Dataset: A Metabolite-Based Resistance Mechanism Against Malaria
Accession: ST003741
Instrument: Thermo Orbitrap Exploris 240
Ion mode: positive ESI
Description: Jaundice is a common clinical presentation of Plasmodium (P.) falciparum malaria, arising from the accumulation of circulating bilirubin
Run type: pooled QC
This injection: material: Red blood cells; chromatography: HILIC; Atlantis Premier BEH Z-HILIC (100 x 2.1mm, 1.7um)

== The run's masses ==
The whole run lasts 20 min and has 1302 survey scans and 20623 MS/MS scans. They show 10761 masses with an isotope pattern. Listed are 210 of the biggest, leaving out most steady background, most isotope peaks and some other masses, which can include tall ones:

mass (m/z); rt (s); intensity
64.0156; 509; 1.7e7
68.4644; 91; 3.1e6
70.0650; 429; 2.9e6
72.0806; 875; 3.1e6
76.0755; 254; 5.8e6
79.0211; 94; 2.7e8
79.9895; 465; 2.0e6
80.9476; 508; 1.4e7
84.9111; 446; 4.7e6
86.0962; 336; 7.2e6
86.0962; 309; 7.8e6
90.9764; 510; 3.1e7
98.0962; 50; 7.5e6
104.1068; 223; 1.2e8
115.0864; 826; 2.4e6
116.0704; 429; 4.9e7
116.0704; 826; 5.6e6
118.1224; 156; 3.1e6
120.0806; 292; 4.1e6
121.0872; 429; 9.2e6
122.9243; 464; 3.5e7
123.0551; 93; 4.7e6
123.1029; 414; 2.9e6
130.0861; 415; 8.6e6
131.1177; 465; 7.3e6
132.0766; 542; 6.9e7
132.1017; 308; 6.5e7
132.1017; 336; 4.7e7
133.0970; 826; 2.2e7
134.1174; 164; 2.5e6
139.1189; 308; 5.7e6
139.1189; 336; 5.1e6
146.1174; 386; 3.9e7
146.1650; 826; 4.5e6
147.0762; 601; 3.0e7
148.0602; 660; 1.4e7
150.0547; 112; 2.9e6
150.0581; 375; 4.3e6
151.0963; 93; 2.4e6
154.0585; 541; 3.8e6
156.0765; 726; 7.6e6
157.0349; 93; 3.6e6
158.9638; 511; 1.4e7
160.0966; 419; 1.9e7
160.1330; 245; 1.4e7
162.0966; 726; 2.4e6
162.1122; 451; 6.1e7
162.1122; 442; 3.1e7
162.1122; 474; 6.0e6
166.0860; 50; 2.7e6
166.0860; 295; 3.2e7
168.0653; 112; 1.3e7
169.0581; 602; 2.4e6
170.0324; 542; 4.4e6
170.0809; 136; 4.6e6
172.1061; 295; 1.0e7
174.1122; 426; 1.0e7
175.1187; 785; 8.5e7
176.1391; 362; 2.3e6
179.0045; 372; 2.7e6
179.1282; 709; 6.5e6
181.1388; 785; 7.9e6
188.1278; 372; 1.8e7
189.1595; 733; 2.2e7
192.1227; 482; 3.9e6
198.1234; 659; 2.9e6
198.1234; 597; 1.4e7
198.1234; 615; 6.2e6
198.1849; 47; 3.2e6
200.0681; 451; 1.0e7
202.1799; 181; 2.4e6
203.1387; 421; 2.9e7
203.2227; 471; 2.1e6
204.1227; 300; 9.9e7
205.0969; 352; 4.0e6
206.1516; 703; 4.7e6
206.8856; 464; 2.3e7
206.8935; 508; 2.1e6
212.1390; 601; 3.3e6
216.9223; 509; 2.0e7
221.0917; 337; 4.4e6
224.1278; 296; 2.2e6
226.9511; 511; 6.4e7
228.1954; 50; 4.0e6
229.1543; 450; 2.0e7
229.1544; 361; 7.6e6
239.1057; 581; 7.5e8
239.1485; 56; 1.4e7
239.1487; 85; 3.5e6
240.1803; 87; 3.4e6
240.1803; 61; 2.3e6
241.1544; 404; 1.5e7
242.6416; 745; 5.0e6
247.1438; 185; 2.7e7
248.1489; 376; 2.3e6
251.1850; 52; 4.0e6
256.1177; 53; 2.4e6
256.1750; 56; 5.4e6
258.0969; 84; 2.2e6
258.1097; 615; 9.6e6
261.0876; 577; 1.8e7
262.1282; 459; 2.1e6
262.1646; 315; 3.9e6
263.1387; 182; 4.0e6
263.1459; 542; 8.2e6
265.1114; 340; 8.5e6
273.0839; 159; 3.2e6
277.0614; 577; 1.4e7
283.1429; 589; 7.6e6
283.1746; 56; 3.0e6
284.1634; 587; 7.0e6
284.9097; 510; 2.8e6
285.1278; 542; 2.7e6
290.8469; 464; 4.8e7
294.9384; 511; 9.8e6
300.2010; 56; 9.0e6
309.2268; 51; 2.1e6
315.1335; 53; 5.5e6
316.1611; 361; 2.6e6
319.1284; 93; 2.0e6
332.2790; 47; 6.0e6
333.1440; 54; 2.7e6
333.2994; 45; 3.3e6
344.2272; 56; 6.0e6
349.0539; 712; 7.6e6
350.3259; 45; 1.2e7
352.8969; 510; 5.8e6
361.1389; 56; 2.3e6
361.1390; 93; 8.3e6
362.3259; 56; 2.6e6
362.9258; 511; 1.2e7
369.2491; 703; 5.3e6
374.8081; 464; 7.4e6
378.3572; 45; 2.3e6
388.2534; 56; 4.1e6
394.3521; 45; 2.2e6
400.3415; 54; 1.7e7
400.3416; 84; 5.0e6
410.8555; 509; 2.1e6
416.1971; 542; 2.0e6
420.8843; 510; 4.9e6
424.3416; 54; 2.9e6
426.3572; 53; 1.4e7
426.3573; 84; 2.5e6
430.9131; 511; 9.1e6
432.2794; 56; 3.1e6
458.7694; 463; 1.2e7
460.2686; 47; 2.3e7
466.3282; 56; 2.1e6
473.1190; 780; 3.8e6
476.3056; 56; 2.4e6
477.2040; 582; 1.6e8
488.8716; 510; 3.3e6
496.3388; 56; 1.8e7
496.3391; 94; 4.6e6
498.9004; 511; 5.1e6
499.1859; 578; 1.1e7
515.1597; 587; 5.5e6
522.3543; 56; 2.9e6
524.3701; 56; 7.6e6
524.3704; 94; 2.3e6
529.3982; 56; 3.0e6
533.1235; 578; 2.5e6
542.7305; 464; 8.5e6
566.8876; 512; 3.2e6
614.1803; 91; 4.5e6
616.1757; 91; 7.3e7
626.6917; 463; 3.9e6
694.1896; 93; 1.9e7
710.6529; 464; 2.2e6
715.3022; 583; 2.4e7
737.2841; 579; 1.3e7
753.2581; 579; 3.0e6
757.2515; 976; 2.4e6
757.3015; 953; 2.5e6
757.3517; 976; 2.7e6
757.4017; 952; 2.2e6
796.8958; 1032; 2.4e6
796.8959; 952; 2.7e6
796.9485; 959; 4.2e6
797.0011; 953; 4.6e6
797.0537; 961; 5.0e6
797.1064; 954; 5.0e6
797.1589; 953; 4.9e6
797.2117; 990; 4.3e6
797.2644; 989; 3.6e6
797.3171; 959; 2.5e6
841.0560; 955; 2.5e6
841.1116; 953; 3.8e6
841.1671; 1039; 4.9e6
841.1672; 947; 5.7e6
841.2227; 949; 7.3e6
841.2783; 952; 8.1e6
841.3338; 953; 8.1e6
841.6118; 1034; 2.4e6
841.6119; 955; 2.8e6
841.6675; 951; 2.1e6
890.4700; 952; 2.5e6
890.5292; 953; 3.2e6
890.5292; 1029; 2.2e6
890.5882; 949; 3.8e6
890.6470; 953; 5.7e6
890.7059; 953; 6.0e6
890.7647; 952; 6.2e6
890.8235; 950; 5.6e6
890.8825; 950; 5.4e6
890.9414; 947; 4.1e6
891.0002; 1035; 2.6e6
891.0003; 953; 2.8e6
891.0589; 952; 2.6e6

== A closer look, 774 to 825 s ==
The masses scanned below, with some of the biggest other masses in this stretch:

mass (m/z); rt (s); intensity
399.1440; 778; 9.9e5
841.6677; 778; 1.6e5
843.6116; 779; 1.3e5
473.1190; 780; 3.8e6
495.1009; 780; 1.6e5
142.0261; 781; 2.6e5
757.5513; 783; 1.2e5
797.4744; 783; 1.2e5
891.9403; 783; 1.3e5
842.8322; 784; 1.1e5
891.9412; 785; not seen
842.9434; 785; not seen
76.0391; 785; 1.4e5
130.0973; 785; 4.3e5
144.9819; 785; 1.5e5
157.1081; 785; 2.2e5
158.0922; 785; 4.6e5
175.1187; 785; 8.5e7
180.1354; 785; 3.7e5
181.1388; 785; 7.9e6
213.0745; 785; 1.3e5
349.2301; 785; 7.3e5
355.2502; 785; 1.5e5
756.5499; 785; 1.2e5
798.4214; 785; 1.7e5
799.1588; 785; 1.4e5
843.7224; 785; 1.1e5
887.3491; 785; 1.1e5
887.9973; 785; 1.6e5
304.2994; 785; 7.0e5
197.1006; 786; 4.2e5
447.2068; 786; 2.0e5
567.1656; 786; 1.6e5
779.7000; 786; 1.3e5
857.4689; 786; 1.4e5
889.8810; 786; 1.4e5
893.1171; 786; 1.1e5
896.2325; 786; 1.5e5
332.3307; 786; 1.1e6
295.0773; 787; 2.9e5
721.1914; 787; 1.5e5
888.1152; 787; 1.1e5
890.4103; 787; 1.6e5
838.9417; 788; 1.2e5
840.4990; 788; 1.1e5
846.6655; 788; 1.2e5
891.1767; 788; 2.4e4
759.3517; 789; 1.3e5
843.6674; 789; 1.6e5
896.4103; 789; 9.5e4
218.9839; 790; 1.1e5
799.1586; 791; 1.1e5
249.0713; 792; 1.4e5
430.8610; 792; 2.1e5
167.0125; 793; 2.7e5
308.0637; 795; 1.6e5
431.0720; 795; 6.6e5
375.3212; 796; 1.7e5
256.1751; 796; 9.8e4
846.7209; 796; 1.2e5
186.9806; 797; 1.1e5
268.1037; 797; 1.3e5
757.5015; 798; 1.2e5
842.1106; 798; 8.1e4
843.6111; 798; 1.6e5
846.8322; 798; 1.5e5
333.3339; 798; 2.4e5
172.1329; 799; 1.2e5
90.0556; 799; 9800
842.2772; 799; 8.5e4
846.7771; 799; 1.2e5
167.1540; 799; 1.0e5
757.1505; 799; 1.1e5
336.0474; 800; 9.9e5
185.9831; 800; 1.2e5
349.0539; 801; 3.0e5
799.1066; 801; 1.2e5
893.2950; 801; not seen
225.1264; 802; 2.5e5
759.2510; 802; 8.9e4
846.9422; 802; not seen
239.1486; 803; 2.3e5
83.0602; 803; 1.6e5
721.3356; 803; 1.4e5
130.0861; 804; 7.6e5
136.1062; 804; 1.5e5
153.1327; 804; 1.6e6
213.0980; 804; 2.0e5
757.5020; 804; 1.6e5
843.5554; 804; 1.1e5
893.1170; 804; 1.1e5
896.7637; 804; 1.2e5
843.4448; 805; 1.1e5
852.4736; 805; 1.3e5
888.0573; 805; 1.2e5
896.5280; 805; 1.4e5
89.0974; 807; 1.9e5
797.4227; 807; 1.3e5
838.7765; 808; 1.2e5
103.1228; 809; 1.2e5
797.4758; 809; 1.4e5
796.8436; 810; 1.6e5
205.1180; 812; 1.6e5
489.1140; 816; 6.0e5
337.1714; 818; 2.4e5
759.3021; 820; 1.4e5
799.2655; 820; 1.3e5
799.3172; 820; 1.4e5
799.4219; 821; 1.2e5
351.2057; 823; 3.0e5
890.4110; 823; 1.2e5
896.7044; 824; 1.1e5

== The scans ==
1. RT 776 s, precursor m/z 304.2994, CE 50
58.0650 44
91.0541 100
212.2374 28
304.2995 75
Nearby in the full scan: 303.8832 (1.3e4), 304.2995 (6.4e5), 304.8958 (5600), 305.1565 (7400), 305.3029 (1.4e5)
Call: [M]+ of C21H38N: Benzododecinium, CCCCCCCCCCCC[N+](C)(C)Cc1ccccc1, or an isomer much like it. Class: Benzene and substituted derivatives.
Fragment ions: m/z 58.0650 C3H8N+; m/z 91.0541 C7H7+; m/z 212.2374 C14H30N+ (C7H8 lost); m/z 304.2995 precursor

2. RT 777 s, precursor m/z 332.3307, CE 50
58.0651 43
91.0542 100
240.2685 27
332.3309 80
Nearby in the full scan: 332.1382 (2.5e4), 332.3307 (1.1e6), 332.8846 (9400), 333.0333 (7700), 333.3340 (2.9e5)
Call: [M]+ of C23H42N: Benzyl-dimethyl-tetradecylammonium, CCCCCCCCCCCCCC[N+](C)(C)Cc1ccccc1, or an isomer much like it. Class: Benzene and substituted derivatives.
Fragment ions: m/z 58.0651 C3H8N+; m/z 91.0542 C7H7+; m/z 240.2685 C16H34N+ (C7H8 lost); m/z 332.3309 precursor

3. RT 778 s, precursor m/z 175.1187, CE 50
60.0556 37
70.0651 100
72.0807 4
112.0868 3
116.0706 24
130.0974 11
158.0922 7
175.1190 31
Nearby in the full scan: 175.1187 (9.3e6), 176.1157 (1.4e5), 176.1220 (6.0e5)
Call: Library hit: Arginine; C6H14N4O2; [M+H]+; N=C(N)NCCCC(N)C(=O)O. Belongs to Carboxylic acids and derivatives.
Fragment ions: m/z 70.0651 C4H8N+ (C2H7N3O2 lost); m/z 72.0807 C4H10N+ (C2H5N3O2 lost); m/z 112.0868 C5H10N3+ (CH5NO2 lost); m/z 116.0706 C5H10NO2+ (CH5N3 lost); m/z 130.0974 C5H12N3O+ (CH3NO lost); m/z 158.0922 C6H12N3O2+ (NH3 lost); m/z 175.1190 precursor

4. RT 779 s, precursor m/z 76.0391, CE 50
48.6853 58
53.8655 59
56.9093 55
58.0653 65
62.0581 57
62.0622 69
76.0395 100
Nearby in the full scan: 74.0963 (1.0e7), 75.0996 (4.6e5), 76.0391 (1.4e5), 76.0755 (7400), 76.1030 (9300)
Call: Ion formula probably C2H6NO2+. Some main peaks are unassigned, so the spectrum may be mixed.

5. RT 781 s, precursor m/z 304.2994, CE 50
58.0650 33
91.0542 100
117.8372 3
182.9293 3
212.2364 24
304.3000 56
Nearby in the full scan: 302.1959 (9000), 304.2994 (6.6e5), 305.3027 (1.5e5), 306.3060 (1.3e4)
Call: [M]+ of C21H38N: Benzododecinium, CCCCCCCCCCCC[N+](C)(C)Cc1ccccc1, or an isomer much like it. Class: Benzene and substituted derivatives.
Fragment ions: m/z 58.0650 C3H8N+; m/z 91.0542 C7H7+; m/z 212.2364 C14H30N+ (C7H8 lost); m/z 304.3000 precursor

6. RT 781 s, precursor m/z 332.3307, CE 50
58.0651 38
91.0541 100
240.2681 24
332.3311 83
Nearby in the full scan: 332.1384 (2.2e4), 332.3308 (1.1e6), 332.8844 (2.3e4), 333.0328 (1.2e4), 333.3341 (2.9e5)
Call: Composition C23H42N+; not identified further. Class: Benzene and substituted derivatives.
Fragment ions: m/z 58.0651 C3H8N+; m/z 91.0541 C7H7+; m/z 240.2681 C16H34N+ (C7H8 lost); m/z 332.3311 precursor

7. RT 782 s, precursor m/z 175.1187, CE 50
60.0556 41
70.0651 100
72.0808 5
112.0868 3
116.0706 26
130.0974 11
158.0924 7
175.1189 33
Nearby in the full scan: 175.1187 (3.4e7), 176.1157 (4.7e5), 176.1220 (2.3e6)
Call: C6H14N4O2, seen as [M+H]+. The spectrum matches Arginine, C(=N)(N)NCCCC(N)C(=O)O (MSI level 2). Belongs to Carboxylic acids and derivatives.
Fragment ions: m/z 70.0651 C4H8N+ (C2H7N3O2 lost); m/z 72.0808 C4H10N+ (C2H5N3O2 lost); m/z 112.0868 C5H10N3+ (CH5NO2 lost); m/z 116.0706 C5H10NO2+ (CH5N3 lost); m/z 130.0974 C5H12N3O+ (CH3NO lost); m/z 158.0924 C6H12N3O2+ (NH3 lost); m/z 175.1189 precursor

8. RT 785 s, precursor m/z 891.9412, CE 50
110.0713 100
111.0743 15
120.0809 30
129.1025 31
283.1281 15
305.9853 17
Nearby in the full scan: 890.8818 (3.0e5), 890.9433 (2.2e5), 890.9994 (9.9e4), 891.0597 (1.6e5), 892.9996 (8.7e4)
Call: By mass alone: 129.1025 C6H13N2O+, 120.0809 C8H10N+, 110.0713 C5H8N3+. Commonly read as 120.0809 (phenylalanine immonium), 110.0713 (histidine immonium), though other structures fit.

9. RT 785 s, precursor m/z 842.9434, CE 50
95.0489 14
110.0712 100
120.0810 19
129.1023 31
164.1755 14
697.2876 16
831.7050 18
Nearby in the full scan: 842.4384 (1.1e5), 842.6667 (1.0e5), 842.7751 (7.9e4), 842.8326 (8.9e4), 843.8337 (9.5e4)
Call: By mass alone: 129.1023 C6H13N2O+, 120.0810 C8H10N+, 110.0712 C5H8N3+, 95.0489 C6H7O+. Commonly read as 120.0810 (phenylalanine immonium), 110.0712 (histidine immonium), though other structures fit.

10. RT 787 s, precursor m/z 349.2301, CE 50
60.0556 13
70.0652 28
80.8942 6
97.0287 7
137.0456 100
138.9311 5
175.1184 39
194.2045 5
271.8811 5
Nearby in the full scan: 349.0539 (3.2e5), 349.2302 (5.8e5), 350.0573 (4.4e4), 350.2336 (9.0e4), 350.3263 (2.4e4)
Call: Appears at about the same time as scan 3, and together they fit one molecule, C6H14N4O2, as [M+H]+ there and [2M+H]+ here. That would make the ion C12H29N8O4+.
Fragment ions: m/z 70.0652 C4H8N+; m/z 97.0287 C5H5O2+; m/z 137.0456 C5H5N4O+; m/z 175.1184 C6H15N4O2+ (C6H14N4O2 lost)

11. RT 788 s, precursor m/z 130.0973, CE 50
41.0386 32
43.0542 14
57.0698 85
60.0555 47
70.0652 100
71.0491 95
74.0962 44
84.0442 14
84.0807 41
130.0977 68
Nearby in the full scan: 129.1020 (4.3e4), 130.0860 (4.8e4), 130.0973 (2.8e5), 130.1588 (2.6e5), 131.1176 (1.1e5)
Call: Elutes with scan 3, which has this ion among its fragments, so it may be a piece broken off in the ion source. From this scan alone: Composition C5H12N3O+; not identified further. May be an in-source fragment.
Fragment ions: m/z 41.0386 C3H5+ (C2H7N3O lost); m/z 43.0542 C3H7+ (C2H5N3O lost); m/z 57.0698 C4H9+ (CH3N3O lost); m/z 70.0652 C4H8N+ (CH4N2O lost); m/z 71.0491 C4H7O+ (CH5N3 lost); m/z 74.0962 C4H12N+ (CN2O lost); m/z 84.0442 C4H6NO+ (CH6N2 lost); m/z 130.0977 precursor

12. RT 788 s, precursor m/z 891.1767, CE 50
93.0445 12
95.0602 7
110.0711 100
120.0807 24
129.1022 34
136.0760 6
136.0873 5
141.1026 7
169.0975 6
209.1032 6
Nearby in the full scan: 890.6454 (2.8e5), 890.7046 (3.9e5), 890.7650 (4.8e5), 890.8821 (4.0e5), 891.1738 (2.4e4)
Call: By mass alone: 169.0975 C8H13N2O2+, 141.1026 C7H13N2O+, 136.0873 C7H10N3+, 136.0760 C8H10NO+, 129.1022 C6H13N2O+, 120.0807 C8H10N+, 110.0711 C5H8N3+, 95.0602 C5H7N2+, 93.0445 C5H5N2+. Commonly read as 120.0807 (phenylalanine immonium), 110.0711 (histidine immonium), though other structures fit. The spectrum may be mixed.

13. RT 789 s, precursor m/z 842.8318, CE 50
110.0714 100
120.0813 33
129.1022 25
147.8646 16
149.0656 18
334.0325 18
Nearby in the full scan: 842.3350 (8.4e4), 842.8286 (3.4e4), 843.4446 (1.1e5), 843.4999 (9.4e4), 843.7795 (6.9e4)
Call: By mass alone: 129.1022 C6H13N2O+, 110.0714 C5H8N3+. Commonly read as 110.0714 (histidine immonium), though other structures fit. The spectrum may be mixed.

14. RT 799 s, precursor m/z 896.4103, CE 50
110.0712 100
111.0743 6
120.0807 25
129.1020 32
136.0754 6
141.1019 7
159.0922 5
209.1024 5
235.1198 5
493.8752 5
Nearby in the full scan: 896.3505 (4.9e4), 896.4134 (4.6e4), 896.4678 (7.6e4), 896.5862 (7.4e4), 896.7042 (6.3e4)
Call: By mass alone: 141.1019 C7H13N2O+, 136.0754 C8H10NO+, 129.1020 C6H13N2O+, 120.0807 C8H10N+, 110.0712 C5H8N3+. Commonly read as 120.0807 (phenylalanine immonium), 110.0712 (histidine immonium), though other structures fit. The spectrum may be mixed.

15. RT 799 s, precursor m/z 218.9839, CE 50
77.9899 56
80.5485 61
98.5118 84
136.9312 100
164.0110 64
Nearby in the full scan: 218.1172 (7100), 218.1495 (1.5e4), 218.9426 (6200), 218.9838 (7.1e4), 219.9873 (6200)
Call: Likely inorganic or metal-containing ion. This scan alone may not settle the call.

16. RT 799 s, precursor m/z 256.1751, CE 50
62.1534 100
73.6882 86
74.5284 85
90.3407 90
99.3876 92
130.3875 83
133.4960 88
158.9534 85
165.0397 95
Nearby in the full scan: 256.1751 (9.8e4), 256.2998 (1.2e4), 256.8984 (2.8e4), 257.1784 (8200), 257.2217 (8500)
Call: Composition C10H26NO6+; not identified further. This ion alone may not settle the call. Some main peaks are unassigned, so the spectrum may be mixed.

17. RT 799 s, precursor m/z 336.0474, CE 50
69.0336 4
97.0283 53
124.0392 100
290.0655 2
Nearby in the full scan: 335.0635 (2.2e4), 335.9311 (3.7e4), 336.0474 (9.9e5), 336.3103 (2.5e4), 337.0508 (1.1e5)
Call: Best structure, with high confidence: nicotinate mononucleotide, O=C([O-])c1ccc[n+](C2OC(COP(=O)(O)O)C(O)C2O)c1 (C11H14NO9P, [M+H]+). Class: Pyrimidine nucleotides.
Candidates for C11H14NO9P [M+H]+, with the chance of each: nicotinate mononucleotide, O=C([O-])c1ccc[n+](C2OC(COP(=O)(O)O)C(O)C2O)c1 (95%); something else (5%)
Fragment ions: m/z 97.0283 C5H5O2+; m/z 124.0392 C6H6NO2+

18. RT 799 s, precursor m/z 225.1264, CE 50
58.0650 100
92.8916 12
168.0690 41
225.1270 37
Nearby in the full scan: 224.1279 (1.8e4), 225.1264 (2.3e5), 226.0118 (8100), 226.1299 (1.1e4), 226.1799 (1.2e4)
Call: C8H21N2O3S+; most likely C8H20N2O3S as [M+H]+. No structure assigned.
Fragment ions: m/z 58.0650 C3H8N+ (C5H13NO3S lost); m/z 168.0690 C5H14NO3S+ (C3H7N lost); m/z 225.1270 precursor

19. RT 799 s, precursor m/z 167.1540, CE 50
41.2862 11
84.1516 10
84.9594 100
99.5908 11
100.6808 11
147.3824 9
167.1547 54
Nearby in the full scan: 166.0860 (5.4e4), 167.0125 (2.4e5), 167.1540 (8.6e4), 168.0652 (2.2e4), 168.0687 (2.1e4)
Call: Likely inorganic or metal-containing ion. This scan alone may not settle the call. The spectrum may be mixed.

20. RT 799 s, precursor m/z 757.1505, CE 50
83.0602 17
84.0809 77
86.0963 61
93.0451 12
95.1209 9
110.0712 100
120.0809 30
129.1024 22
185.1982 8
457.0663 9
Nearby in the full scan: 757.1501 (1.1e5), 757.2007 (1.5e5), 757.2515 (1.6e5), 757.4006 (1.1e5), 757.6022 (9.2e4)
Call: Candidate ion formulas, none certain: C23H32F3N4O21+, score 0.98. If right, neutral C23H31F3N4O21, [M+H]+. Assuming C23H32F3N4O21+: fragments: 129.1024 C6H13N2O+, 110.0712 C5H8N3+, 86.0963 C5H12N+, 84.0809 C5H10N+, 83.0602 C4H7N2+. The spectrum may be mixed.

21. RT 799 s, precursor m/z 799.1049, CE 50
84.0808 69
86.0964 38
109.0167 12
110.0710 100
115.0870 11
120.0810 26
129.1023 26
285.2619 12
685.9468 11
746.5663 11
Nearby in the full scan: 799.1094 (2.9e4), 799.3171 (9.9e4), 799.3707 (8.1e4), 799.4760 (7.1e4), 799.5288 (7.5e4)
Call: By mass alone: 129.1023 C6H13N2O+, 120.0810 C8H10N+, 110.0710 C5H8N3+, 86.0964 C5H12N+, 84.0808 C5H10N+. Commonly read as 120.0810 (phenylalanine immonium), 110.0710 (histidine immonium), 86.0964 (leucine or isoleucine immonium), though other structures fit. The spectrum may be mixed.

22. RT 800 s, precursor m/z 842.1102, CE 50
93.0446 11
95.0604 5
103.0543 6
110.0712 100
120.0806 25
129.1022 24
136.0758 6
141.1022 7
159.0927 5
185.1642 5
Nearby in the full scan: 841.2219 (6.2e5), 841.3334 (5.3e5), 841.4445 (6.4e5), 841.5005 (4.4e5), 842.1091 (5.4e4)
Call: By mass alone: 141.1022 C7H13N2O+, 136.0758 C8H10NO+, 129.1022 C6H13N2O+, 120.0806 C8H10N+, 110.0712 C5H8N3+, 103.0543 C8H7+, 95.0604 C5H7N2+, 93.0446 C5H5N2+. Commonly read as 120.0806 (phenylalanine immonium), 110.0712 (histidine immonium), though other structures fit. The spectrum may be mixed.

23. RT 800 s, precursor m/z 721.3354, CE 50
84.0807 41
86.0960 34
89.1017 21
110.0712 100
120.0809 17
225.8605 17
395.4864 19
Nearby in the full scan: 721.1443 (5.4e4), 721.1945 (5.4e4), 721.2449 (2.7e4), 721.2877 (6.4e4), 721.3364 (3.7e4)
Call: By mass alone: 120.0809 C8H10N+, 110.0712 C5H8N3+, 86.0960 C5H12N+, 84.0807 C5H10N+. Commonly read as 120.0809 (phenylalanine immonium), 110.0712 (histidine immonium), 86.0960 (leucine or isoleucine immonium), though other structures fit. The spectrum may be mixed.

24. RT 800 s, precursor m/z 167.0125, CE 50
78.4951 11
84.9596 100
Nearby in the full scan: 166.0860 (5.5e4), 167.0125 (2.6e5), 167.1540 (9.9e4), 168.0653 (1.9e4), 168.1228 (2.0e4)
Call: Likely inorganic or metal-containing ion. This scan alone may not settle the call.

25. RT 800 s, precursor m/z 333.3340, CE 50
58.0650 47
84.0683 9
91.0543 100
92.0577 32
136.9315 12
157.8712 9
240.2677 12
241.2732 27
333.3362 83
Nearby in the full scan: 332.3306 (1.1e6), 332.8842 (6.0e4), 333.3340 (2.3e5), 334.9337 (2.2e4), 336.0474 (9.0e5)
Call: [M]+ of C23H42N; probably Benzyl-dimethyl-tetradecylammonium, CCCCCCCCCCCCCC[N+](C)(C)Cc1ccccc1 or a near isomer. Class: Benzene and substituted derivatives. The selected precursor is its M+1 isotope peak.

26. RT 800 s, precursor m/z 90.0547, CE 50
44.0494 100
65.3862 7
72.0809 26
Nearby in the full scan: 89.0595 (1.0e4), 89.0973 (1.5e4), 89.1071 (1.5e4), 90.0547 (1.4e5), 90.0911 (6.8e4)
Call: Tentatively Alanine, CC(N)C(=O)O (C3H7NO2, [M+H]+). Class: Carboxylic acids and derivatives.
Candidates for C3H7NO2 [M+H]+, with the chance of each: Alanine, CC(N)C(=O)O (51%); Sarcosine, CNCC(=O)O (13%); something else (36%)
Fragment ions: m/z 44.0494 C2H6N+ (CH2O2 lost)

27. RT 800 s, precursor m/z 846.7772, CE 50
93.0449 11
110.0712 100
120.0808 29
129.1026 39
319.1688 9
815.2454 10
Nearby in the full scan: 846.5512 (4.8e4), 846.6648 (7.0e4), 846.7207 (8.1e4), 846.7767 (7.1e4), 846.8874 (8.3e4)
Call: By mass alone: 129.1026 C6H13N2O+, 120.0808 C8H10N+, 110.0712 C5H8N3+, 93.0449 C5H5N2+. Commonly read as 120.0808 (phenylalanine immonium), 110.0712 (histidine immonium), though other structures fit. The spectrum may be mixed.

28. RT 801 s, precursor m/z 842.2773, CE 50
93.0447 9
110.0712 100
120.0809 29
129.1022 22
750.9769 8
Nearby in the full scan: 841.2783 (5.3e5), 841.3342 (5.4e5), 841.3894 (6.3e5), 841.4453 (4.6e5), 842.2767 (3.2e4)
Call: By mass alone: 129.1022 C6H13N2O+, 120.0809 C8H10N+, 110.0712 C5H8N3+, 93.0447 C5H5N2+. Commonly read as 120.0809 (phenylalanine immonium), 110.0712 (histidine immonium), though other structures fit. The spectrum may be mixed.

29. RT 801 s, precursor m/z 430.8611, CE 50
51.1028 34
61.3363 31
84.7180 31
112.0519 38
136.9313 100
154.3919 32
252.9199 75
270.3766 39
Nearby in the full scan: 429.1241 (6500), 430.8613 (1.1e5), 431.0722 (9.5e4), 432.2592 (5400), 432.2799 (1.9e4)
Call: Likely inorganic or metal-containing ion. This scan alone may not settle the call.

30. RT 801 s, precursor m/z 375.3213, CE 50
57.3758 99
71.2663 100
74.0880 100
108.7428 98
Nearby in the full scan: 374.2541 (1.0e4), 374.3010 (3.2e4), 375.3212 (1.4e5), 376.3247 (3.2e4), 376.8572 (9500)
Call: Ion formula probably C20H43N2O4+. This scan alone may not settle the call. Some main peaks are unassigned, so the spectrum may be mixed.

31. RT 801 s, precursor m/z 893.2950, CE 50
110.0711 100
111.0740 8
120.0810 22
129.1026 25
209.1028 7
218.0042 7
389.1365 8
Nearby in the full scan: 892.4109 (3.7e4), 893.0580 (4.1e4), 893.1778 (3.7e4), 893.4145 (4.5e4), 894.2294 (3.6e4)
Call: By mass alone: 129.1026 C6H13N2O+, 120.0810 C8H10N+, 110.0711 C5H8N3+. Commonly read as 120.0810 (phenylalanine immonium), 110.0711 (histidine immonium), though other structures fit.

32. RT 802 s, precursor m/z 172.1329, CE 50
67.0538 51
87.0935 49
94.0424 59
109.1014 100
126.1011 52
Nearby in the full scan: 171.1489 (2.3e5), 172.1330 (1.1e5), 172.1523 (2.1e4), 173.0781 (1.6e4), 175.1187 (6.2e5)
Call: Composition C9H18NO2+; not identified further.

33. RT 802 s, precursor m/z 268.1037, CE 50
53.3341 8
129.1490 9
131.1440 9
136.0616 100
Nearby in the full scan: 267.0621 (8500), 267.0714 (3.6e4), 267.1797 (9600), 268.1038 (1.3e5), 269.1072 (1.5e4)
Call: Composition C10H14N5O4+; not identified further.
Candidates for C10H13N5O4 [M+H]+, with the chance of each: 2-(hydroxymethyl)-5-(2-imino-1H-purin-9-yl)oxolane-3,4-diol, N=c1nc2c(c[nH]1)ncn2C1OC(CO)C(O)C1O (10%); Adenosine, Nc1ncnc2c1ncn2C1OC(CO)C(O)C1O (4%); 2-(6-aminopurin-9-yl)oxane-3,4,5-triol, Nc1ncnc2c1ncn2C1OCC(O)C(O)C1O (3%); something else (83%)
Fragment ions: m/z 136.0616 C5H6N5+ (C5H8O4 lost)

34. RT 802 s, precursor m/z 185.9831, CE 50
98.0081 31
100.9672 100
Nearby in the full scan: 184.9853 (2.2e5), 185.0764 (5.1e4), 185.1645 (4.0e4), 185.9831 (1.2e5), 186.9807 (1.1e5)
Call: Likely inorganic or metal-containing ion. This scan alone may not settle the call.

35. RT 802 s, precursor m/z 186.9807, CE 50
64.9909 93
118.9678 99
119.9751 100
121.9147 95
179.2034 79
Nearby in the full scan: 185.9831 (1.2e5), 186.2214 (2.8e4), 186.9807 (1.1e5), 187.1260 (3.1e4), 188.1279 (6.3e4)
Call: Likely inorganic or metal-containing ion.

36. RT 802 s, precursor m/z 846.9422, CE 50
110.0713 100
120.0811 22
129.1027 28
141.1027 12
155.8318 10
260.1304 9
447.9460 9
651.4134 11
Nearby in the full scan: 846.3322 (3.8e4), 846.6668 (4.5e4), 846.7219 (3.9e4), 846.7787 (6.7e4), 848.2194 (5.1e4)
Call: By mass alone: 120.0811 C8H10N+, 110.0713 C5H8N3+. Commonly read as 120.0811 (phenylalanine immonium), 110.0713 (histidine immonium), though other structures fit.

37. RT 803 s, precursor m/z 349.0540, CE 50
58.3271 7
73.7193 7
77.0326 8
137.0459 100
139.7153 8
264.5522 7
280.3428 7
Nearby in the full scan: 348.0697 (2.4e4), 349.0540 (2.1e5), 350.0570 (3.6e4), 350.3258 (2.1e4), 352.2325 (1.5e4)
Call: Tentatively Inosine-5'-monophosphate, O=c1nc[nH]c2c1ncn2C1OC(COP(=O)(O)O)C(O)C1O or a related isomer (C10H13N4O8P, [M+H]+).
Candidates for C10H13N4O8P [M+H]+, with the chance of each: Inosine-5'-monophosphate, O=c1nc[nH]c2c1ncn2C1OC(COP(=O)(O)O)C(O)C1O (46%); Inosine 2'-phosphate, O=c1nc[nH]c2c1ncn2C1OC(CO)C(O)C1OP(=O)(O)O (5%); inosine 3'-monophosphate, O=P(O)(O)OC1C(CO)OC(n2cnc3c(O)ncnc32)C1O (4%); something else (45%)
Fragment ions: m/z 137.0459 C5H5N4O+

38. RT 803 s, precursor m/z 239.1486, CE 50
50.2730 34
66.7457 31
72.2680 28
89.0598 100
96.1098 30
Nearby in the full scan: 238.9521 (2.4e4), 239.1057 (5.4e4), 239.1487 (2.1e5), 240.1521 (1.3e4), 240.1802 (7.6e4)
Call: Composition C10H23O6+; not identified further. This scan alone may not settle the call.

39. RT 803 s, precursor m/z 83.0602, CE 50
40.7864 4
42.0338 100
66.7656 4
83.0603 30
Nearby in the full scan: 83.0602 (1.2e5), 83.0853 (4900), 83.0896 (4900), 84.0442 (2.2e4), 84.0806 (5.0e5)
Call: Composition C4H7N2+; not identified further. This scan alone may not settle the call.
Fragment ions: m/z 42.0338 C2H4N+ (C2H3N lost); m/z 83.0603 precursor

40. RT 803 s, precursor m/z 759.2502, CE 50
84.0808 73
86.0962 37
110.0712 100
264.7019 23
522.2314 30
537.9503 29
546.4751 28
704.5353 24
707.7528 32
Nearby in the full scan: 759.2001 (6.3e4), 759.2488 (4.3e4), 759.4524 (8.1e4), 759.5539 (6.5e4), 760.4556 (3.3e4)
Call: By mass alone: 110.0712 C5H8N3+, 86.0962 C5H12N+, 84.0808 C5H10N+. Commonly read as 110.0712 (histidine immonium), 86.0962 (leucine or isoleucine immonium), 84.0808 (lysine or pipecolate immonium), though other structures fit. The spectrum may be mixed.

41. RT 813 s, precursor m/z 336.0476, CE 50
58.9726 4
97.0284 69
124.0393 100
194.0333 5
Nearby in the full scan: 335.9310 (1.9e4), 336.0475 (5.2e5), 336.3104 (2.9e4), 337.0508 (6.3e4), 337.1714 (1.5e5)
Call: Best structure, with high confidence: nicotinate mononucleotide, O=C([O-])c1ccc[n+](C2OC(COP(=O)(O)O)C(O)C2O)c1 (C11H14NO9P, [M+H]+).
Candidates for C11H14NO9P [M+H]+, with the chance of each: nicotinate mononucleotide, O=C([O-])c1ccc[n+](C2OC(COP(=O)(O)O)C(O)C2O)c1 (96%); something else (4%)
Fragment ions: m/z 97.0284 C5H5O2+; m/z 124.0393 C6H6NO2+

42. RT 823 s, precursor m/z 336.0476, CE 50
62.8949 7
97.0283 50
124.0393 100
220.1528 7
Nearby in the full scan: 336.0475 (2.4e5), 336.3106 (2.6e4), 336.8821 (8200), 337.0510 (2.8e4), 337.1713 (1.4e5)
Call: Best structure, with high confidence: nicotinate mononucleotide, O=C([O-])c1ccc[n+](C2OC(COP(=O)(O)O)C(O)C2O)c1 (C11H14NO9P, [M+H]+).
Candidates for C11H14NO9P [M+H]+, with the chance of each: nicotinate mononucleotide, O=C([O-])c1ccc[n+](C2OC(COP(=O)(O)O)C(O)C2O)c1 (95%); something else (5%)
Fragment ions: m/z 97.0283 C5H5O2+; m/z 124.0393 C6H6NO2+

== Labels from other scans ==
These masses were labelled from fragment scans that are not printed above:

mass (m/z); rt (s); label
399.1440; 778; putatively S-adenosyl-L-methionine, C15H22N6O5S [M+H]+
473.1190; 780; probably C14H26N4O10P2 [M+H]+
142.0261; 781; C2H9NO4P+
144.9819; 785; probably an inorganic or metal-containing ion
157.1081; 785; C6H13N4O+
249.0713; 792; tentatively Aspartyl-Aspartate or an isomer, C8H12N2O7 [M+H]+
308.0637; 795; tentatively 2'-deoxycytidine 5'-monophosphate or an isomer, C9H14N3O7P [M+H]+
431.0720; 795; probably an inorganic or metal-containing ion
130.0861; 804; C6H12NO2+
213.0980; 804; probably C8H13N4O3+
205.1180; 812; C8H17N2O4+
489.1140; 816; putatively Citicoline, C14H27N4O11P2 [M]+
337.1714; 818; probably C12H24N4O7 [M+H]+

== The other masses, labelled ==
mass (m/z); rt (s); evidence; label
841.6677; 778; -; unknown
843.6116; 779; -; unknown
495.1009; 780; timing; probably [M+Na]+ of the molecule that gives 473.1190 (C14H26N4O10P2)
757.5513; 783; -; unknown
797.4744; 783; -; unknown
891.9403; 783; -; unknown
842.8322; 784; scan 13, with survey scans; probably an isotope peak of 842.4991
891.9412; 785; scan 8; unknown
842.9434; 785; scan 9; unknown
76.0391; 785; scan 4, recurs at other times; tentatively C2H6NO2+ (the spectrum may be mixed) (perhaps background, or a peak's tail)
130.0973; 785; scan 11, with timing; C5H12N3O+, probably an in-source fragment of the molecule that gives 175.1187 (putatively Arginine)
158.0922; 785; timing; probably [M+H-NH3]+ of the molecule that gives 175.1187 (putatively Arginine)
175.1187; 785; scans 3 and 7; putatively Arginine, C6H14N4O2 [M+H]+
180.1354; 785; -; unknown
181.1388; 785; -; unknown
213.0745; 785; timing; probably [M+K]+ of the molecule that gives 175.1187 (putatively Arginine)
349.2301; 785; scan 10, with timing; probably [2M+H]+ of the molecule that gives 175.1187 (putatively Arginine)
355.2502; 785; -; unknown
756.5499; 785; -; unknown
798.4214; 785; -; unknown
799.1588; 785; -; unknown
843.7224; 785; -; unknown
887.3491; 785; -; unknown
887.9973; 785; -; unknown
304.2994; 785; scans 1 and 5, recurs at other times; Benzododecinium or an isomer, C21H38N [M]+, usually a lab contaminant (perhaps background, or a peak's tail)
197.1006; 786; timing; probably [M+Na]+ of the molecule that gives 175.1187 (putatively Arginine)
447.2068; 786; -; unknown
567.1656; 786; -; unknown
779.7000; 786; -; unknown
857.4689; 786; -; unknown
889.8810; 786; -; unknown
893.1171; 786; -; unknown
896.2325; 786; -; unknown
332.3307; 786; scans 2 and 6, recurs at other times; Benzyl-dimethyl-tetradecylammonium or an isomer, C23H42N [M]+, usually a lab contaminant (perhaps background, or a peak's tail)
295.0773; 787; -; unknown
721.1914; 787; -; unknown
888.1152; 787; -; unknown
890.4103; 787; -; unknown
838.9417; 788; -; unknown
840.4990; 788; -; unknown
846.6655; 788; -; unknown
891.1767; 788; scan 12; unknown
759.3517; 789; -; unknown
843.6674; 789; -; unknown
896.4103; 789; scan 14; unknown
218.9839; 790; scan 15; probably an inorganic or metal-containing ion
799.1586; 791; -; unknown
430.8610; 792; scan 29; probably an inorganic or metal-containing ion
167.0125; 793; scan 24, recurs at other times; probably an inorganic or metal-containing ion (perhaps background, or a peak's tail)
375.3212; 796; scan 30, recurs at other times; tentatively C20H43N2O4+ (the spectrum may be mixed) (perhaps background, or a peak's tail)
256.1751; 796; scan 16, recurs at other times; probably C10H26NO6+ (the spectrum may be mixed) (perhaps background, or a peak's tail)
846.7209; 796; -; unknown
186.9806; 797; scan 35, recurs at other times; probably an inorganic or metal-containing ion (perhaps background, or a peak's tail)
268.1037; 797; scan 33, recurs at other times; C10H14N5O4+ (perhaps background, or a peak's tail)
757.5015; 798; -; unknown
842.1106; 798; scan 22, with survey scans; probably an isotope peak of 841.7782
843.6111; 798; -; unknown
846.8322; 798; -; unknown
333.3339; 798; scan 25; perhaps an isotope peak of C23H42N+
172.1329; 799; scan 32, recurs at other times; probably C9H18NO2+ (perhaps background, or a peak's tail)
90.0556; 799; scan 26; tentatively Alanine, C3H7NO2 [M+H]+
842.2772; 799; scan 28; unknown
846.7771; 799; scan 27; unknown
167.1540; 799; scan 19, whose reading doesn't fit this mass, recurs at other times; unknown (perhaps background, or a peak's tail)
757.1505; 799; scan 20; unknown
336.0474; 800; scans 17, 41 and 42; nicotinate mononucleotide, C11H14NO9P [M+H]+
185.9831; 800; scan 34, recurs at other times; probably an inorganic or metal-containing ion (perhaps background, or a peak's tail)
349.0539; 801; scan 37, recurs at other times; tentatively Inosine-5'-monophosphate or an isomer, C10H13N4O8P [M+H]+ (perhaps background, or a peak's tail)
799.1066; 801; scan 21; unknown
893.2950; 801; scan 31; unknown
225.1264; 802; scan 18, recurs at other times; probably C8H20N2O3S [M+H]+ (perhaps background, or a peak's tail)
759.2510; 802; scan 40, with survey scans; probably an isotope peak of 757.2508
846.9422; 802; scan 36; unknown
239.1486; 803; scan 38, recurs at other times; probably C10H23O6+ (perhaps background, or a peak's tail)
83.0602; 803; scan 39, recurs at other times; probably C4H7N2+ (perhaps background, or a peak's tail)
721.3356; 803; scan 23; unknown
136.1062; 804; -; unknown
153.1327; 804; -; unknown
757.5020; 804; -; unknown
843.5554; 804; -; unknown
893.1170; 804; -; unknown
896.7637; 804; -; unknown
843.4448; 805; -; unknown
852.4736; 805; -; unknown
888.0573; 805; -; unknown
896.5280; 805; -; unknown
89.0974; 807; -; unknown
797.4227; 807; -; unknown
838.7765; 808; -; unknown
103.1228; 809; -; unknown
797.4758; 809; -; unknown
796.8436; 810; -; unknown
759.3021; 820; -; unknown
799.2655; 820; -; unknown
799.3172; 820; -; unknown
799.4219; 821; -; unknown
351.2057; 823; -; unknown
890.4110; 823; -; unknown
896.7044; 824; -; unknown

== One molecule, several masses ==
- At 780 s, 2 masses probably come from one molecule, C14H26N4O10P2: 473.1190 [M+H]+ and 495.1009 [M+Na]+.
- At 785 s, 6 masses probably come from one molecule, putatively Arginine (C6H14N4O2): 175.1187 [M+H]+, 197.1006 [M+Na]+, 213.0745 [M+K]+, 349.2301 [2M+H]+, 158.0922 [M+H-NH3]+ and 130.0973 fragment.